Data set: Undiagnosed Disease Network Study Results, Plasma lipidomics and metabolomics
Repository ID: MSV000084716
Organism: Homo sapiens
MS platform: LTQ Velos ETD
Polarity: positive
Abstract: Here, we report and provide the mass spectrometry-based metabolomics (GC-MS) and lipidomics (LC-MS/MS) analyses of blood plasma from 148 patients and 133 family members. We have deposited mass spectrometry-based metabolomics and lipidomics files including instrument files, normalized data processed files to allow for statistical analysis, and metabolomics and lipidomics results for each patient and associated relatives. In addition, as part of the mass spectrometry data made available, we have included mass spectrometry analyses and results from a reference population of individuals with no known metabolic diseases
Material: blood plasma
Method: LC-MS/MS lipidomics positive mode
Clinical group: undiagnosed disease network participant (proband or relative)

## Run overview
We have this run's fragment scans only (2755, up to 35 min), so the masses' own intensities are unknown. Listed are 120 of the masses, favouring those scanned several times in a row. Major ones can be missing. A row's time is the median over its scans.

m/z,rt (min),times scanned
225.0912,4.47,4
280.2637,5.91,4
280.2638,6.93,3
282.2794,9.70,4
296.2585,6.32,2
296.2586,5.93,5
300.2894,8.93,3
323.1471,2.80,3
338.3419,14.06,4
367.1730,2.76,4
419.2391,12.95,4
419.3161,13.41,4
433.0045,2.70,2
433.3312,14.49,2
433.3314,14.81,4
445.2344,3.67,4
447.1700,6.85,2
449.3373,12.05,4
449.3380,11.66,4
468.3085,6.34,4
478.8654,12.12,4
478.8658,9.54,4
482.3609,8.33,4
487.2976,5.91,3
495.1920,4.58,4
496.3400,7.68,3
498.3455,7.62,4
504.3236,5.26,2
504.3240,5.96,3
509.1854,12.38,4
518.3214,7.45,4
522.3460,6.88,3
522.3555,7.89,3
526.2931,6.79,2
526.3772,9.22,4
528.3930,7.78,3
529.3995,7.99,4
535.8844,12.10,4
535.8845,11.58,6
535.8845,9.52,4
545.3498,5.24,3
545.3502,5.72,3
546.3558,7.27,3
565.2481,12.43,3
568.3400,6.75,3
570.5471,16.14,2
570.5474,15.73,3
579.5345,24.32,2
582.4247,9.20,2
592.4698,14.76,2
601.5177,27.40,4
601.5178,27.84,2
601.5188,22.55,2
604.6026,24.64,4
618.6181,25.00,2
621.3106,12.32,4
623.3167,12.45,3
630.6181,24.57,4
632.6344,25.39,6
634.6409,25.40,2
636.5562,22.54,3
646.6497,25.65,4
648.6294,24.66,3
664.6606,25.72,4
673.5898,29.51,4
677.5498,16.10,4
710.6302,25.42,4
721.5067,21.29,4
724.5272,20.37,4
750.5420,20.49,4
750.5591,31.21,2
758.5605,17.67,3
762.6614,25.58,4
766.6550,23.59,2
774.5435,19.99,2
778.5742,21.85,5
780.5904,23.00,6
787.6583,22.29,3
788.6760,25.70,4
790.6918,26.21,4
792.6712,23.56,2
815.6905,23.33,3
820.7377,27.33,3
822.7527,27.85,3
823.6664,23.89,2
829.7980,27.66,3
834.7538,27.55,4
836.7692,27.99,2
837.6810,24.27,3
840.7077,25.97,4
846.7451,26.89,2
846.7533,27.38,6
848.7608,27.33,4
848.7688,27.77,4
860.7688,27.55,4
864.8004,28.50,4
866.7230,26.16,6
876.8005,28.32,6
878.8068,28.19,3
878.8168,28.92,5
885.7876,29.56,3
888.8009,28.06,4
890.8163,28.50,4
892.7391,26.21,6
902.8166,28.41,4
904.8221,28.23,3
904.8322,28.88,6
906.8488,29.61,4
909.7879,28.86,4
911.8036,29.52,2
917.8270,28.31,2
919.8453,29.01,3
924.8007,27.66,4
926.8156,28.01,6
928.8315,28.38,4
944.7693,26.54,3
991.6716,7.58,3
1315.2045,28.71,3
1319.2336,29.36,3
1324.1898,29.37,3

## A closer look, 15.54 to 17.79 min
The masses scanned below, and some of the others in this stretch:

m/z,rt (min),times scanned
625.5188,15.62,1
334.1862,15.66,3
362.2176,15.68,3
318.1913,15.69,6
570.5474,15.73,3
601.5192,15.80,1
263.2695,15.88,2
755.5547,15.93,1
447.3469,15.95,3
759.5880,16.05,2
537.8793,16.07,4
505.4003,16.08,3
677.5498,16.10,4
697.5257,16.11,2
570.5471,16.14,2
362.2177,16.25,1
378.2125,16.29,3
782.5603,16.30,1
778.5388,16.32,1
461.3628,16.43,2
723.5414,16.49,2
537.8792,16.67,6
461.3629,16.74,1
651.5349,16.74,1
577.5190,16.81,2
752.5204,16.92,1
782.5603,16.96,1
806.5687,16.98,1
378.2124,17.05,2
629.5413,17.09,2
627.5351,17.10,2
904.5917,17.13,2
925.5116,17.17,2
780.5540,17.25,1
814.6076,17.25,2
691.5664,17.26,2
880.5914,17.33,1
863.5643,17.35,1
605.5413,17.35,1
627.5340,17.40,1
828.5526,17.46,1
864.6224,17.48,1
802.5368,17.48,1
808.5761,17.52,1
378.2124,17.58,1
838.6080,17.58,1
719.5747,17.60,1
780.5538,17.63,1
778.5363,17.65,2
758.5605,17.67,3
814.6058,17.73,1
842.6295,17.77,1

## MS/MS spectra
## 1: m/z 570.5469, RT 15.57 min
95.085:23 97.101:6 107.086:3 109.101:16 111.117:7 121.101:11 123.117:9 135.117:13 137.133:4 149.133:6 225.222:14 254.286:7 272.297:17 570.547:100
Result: Fragments with one fitting formula: 149.133 C11H17+, 137.133 C10H17+, 135.117 C10H15+, 123.117 C9H15+, 121.101 C9H13+, 111.117 C8H15+, 109.101 C8H13+, 107.086 C8H11+, 97.101 C7H13+, 95.085 C7H11+. Formula: undetermined. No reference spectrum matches.

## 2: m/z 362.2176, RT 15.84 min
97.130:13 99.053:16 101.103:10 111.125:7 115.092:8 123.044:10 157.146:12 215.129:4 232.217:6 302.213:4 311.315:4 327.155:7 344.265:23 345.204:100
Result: The ion is C17H32NO7+. A better scan would help confirm this.

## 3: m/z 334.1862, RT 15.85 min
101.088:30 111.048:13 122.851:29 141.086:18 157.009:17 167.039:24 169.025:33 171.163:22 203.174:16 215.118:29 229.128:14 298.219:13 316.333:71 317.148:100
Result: Formula: undetermined. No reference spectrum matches.

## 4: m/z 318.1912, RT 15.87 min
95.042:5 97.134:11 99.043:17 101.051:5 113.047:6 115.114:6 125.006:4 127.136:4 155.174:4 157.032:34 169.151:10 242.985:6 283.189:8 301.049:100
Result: The ion is C15H28NO6+. A better scan would help confirm this. Much of the strong signal is not assigned to this ion.

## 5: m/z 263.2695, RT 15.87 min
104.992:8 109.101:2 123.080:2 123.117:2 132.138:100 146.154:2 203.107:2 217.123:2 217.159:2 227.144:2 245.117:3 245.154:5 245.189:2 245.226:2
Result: Ion formula probably C14H35N2O2+. Confidence 0.74.
Fragment ions: 132.138 = C7H18NO+

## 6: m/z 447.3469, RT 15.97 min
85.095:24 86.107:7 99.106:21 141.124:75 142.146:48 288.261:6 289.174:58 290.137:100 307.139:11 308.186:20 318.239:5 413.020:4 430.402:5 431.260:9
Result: Ion formula probably C28H47O4+. A better scan would help confirm this. Much of the strong signal is not assigned to this ion.

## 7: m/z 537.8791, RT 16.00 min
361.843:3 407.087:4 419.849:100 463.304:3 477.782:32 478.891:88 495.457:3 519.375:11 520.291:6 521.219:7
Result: Reads as inorganic or metal-containing ion. A better scan would help confirm this. Confidence 0.78.

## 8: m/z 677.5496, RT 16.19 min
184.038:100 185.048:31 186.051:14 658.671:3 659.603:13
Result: Ion formula probably C37H76N2O6P+. What was isolated is the M+2 isotope of that ion.

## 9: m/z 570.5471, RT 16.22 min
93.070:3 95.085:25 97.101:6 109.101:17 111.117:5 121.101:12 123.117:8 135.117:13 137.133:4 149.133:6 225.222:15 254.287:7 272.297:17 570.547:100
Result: Fragments with one fitting formula: 149.133 C11H17+, 137.133 C10H17+, 135.117 C10H15+, 123.117 C9H15+, 121.101 C9H13+, 111.117 C8H15+, 109.101 C8H13+, 97.101 C7H13+, 95.085 C7H11+, 93.070 C7H9+. Formula: undetermined. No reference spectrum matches.

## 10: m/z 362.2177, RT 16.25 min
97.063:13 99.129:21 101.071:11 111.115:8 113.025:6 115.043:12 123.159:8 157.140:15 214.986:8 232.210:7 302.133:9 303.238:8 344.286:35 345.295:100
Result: The ion is C17H32NO7+. A better scan would help confirm this.

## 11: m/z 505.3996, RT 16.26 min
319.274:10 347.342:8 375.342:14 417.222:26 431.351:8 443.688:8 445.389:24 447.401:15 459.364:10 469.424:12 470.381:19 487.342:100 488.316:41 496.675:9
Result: Ion formula probably C30H53N2O4+. A better scan would help confirm this.

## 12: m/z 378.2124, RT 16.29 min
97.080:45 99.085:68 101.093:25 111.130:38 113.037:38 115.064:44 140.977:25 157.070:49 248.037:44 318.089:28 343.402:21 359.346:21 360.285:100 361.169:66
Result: Ion formula probably C17H32NO8+. A better scan would help confirm this.

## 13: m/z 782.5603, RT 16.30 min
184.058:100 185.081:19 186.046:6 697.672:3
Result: Ion formula probably C44H79NO8P+. What was isolated is the M+2 isotope of that ion.

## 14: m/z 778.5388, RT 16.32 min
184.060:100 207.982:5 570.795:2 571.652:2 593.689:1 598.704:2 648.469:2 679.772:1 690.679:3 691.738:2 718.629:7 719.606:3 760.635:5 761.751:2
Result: Likely the lipid PC 36:6 (C44H76NO8P, [M+H]+). Confidence 0.73.
Fragment ions: 184.060 = C8H10NO4+

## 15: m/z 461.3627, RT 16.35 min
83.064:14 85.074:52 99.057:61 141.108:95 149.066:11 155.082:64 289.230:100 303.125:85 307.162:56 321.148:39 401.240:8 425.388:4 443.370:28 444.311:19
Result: Ion formula probably C29H49O4+. A better scan would help confirm this. Much of the strong signal is not assigned to this ion.

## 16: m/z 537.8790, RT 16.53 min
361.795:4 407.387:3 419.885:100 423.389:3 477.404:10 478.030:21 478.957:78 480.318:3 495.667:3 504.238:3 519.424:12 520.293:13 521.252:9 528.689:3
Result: Reads as inorganic or metal-containing ion. A better scan would help confirm this. Confidence 0.78.

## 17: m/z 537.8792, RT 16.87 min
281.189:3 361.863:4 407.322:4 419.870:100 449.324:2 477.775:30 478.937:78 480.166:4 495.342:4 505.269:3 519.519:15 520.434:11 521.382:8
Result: Reads as inorganic or metal-containing ion. Confidence 0.65.

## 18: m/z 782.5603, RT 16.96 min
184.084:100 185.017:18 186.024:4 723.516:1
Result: Ion formula probably C44H79NO8P+. What was isolated is the M+2 isotope of that ion.

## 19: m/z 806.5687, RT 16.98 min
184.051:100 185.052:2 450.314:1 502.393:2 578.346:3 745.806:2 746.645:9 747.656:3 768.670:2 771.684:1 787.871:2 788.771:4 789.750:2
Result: Ion formula probably C46H81NO8P+. A better scan would help confirm this. Confidence 0.73.
Fragment ions: 184.051 = C12H8O2+•

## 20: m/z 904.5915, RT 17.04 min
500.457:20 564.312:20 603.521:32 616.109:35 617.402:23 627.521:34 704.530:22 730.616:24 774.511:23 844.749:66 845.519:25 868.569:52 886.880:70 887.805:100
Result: Ion formula probably C47H87NO13P+. A better scan would help confirm this.

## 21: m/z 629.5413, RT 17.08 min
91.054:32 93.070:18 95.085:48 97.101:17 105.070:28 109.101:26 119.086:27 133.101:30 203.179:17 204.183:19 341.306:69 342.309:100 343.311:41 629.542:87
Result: Ion formula probably C41H71O4+. Confidence 0.84. Likely class: Glycerolipids. What was isolated is the M+2 isotope of that ion.

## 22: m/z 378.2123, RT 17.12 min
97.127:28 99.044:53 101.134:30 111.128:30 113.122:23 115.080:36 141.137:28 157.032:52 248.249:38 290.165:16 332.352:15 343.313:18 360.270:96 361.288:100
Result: Fragments with one fitting formula: 99.044 C5H7O2+. Formula: undetermined. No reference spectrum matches.

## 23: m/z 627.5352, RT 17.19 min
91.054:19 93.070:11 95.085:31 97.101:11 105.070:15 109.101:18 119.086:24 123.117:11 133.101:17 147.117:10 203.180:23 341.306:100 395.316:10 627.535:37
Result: Ion formula probably C41H71O4+.
Fragment ions: 91.054 = C7H7+ | 93.070 = C7H9+ | 95.085 = C7H11+ | 97.101 = C7H13+ | 105.070 = C8H9+ | 109.101 = C8H13+ | 119.086 = C9H11+ | 123.117 = C9H15+ | 133.101 = C10H13+ | 147.117 = C11H15+ | 203.180 = C15H23+ | 341.306 = C21H41O3+ | 395.316 = C24H43O4+ | 627.535 = C41H71O4+ precursor

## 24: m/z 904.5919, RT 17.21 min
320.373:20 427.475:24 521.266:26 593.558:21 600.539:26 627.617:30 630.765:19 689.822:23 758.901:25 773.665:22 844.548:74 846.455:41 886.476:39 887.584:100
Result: Ion formula probably C47H87NO13P+. A better scan would help confirm this.

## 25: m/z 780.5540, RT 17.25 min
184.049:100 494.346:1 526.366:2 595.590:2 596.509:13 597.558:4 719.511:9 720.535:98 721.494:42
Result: Likely the lipid PC 36:5 (C44H78NO8P, [M+H]+). Confidence 0.84.
Fragment ions: 720.535 = C42H75NO6P+

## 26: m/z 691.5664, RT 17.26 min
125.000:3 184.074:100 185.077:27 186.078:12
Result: Reads as inorganic or metal-containing ion. A better scan would help confirm this. Confidence 0.78.

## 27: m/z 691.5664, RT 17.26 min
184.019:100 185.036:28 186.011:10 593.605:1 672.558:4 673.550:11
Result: Reads as inorganic or metal-containing ion. A better scan would help confirm this. Confidence 0.78.

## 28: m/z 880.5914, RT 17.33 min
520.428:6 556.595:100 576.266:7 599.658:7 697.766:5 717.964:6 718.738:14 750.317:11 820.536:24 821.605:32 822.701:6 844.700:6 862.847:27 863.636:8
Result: Ion formula probably C45H87NO13P+. Confidence 0.59.
Fragment ions: 820.536 = C42H79NO12P+

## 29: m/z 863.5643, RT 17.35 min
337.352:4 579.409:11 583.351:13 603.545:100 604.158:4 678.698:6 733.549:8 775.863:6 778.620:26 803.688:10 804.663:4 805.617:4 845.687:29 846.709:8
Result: Ion formula probably C45H84O13P+. A better scan would help confirm this.

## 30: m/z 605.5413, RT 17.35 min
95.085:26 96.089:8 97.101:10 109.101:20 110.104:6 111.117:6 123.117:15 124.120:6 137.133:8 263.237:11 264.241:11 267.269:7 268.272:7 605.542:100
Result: Fragments with one fitting formula: 137.133 C10H17+, 123.117 C9H15+, 111.117 C8H15+, 109.101 C8H13+, 97.101 C7H13+, 95.085 C7H11+. Formula: undetermined. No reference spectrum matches.

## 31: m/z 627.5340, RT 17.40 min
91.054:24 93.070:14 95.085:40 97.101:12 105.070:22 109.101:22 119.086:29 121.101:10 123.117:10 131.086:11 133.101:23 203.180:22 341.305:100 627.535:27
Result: Ion formula probably C41H71O4+.
Fragment ions: 91.054 = C7H7+ | 93.070 = C7H9+ | 95.085 = C7H11+ | 97.101 = C7H13+ | 105.070 = C8H9+ | 109.101 = C8H13+ | 119.086 = C9H11+ | 121.101 = C9H13+ | 123.117 = C9H15+ | 131.086 = C10H11+ | 133.101 = C10H13+ | 203.180 = C15H23+ | 341.305 = C21H41O3+ | 627.535 = C41H71O4+ precursor

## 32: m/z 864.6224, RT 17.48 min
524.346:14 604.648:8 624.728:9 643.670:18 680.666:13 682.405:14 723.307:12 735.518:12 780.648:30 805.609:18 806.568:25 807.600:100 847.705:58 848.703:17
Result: Ion formula probably C46H90NO11S+. A better scan would help confirm this.

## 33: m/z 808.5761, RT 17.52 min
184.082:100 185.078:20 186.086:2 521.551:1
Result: Ion formula probably C46H81NO8P+. What was isolated is the M+2 isotope of that ion.

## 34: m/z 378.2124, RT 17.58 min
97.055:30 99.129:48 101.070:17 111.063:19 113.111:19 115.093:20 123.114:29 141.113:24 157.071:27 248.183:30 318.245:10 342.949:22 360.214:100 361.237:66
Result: Ion formula probably C17H32NO8+. A better scan would help confirm this.

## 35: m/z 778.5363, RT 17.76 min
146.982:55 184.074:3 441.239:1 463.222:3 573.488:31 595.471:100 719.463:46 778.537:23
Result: Ion formula probably C42H78NNaO8P+. Confidence 0.51.
Fragment ions: 146.982 = C2H5NaO4P+ | 573.488 = C37H65O4+ | 719.463 = C39H69NaO8P+ | 778.537 = C42H78NNaO8P+ precursor

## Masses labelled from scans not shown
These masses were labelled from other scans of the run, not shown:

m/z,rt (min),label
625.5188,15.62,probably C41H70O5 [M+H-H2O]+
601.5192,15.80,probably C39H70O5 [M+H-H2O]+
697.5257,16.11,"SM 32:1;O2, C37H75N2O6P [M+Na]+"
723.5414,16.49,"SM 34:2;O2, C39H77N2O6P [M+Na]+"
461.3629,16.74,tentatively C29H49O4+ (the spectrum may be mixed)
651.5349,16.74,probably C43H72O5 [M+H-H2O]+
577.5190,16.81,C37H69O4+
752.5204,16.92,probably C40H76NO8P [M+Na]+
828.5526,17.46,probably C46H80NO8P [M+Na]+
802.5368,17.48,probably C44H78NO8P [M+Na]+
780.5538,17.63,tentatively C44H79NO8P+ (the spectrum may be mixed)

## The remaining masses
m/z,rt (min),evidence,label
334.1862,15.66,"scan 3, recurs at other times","unknown (perhaps background, or a peak's tail)"
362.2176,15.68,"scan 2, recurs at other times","probably C17H32NO7+ (perhaps background, or a peak's tail)"
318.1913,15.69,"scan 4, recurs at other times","probably C15H28NO6+ (the spectrum may be mixed) (perhaps background, or a peak's tail)"
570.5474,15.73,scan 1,unknown
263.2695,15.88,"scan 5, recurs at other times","tentatively C14H35N2O2+ (perhaps background, or a peak's tail)"
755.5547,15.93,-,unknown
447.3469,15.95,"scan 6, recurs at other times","tentatively C28H47O4+ (the spectrum may be mixed) (perhaps background, or a peak's tail)"
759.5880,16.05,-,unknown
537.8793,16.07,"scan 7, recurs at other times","probably an inorganic or metal-containing ion (perhaps background, or a peak's tail)"
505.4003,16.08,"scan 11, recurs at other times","tentatively C30H53N2O4+ (perhaps background, or a peak's tail)"
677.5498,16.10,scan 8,perhaps an isotope peak of C37H76N2O6P+
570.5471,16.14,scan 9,unknown
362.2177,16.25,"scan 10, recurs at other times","probably C17H32NO7+ (perhaps background, or a peak's tail)"
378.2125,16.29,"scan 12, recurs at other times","tentatively C17H32NO8+ (perhaps background, or a peak's tail)"
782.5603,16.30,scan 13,perhaps an isotope peak of C44H79NO8P+
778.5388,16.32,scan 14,"likely PC 36:6, C44H76NO8P [M+H]+"
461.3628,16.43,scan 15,tentatively C29H49O4+ (the spectrum may be mixed)
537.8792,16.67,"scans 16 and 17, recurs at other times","probably an inorganic or metal-containing ion (perhaps background, or a peak's tail)"
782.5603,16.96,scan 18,perhaps an isotope peak of C44H79NO8P+
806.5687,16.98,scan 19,tentatively C46H81NO8P+
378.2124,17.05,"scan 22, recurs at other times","unknown (perhaps background, or a peak's tail)"
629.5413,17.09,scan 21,perhaps an isotope peak of C41H71O4+
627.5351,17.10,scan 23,tentatively C41H71O4+
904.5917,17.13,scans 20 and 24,tentatively C47H87NO13P+
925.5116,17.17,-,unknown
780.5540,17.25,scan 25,"likely PC 36:5, C44H78NO8P [M+H]+"
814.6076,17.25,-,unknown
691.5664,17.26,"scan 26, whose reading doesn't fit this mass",unknown
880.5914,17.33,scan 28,tentatively C45H87NO13P+
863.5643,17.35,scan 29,tentatively C45H84O13P+
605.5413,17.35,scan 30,unknown
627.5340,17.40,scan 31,tentatively C41H71O4+
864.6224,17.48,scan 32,tentatively C46H90NO11S+
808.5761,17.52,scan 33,perhaps an isotope peak of C46H81NO8P+
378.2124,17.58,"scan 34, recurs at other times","tentatively C17H32NO8+ (perhaps background, or a peak's tail)"
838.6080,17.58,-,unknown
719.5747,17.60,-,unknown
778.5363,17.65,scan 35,tentatively C42H78NNaO8P+
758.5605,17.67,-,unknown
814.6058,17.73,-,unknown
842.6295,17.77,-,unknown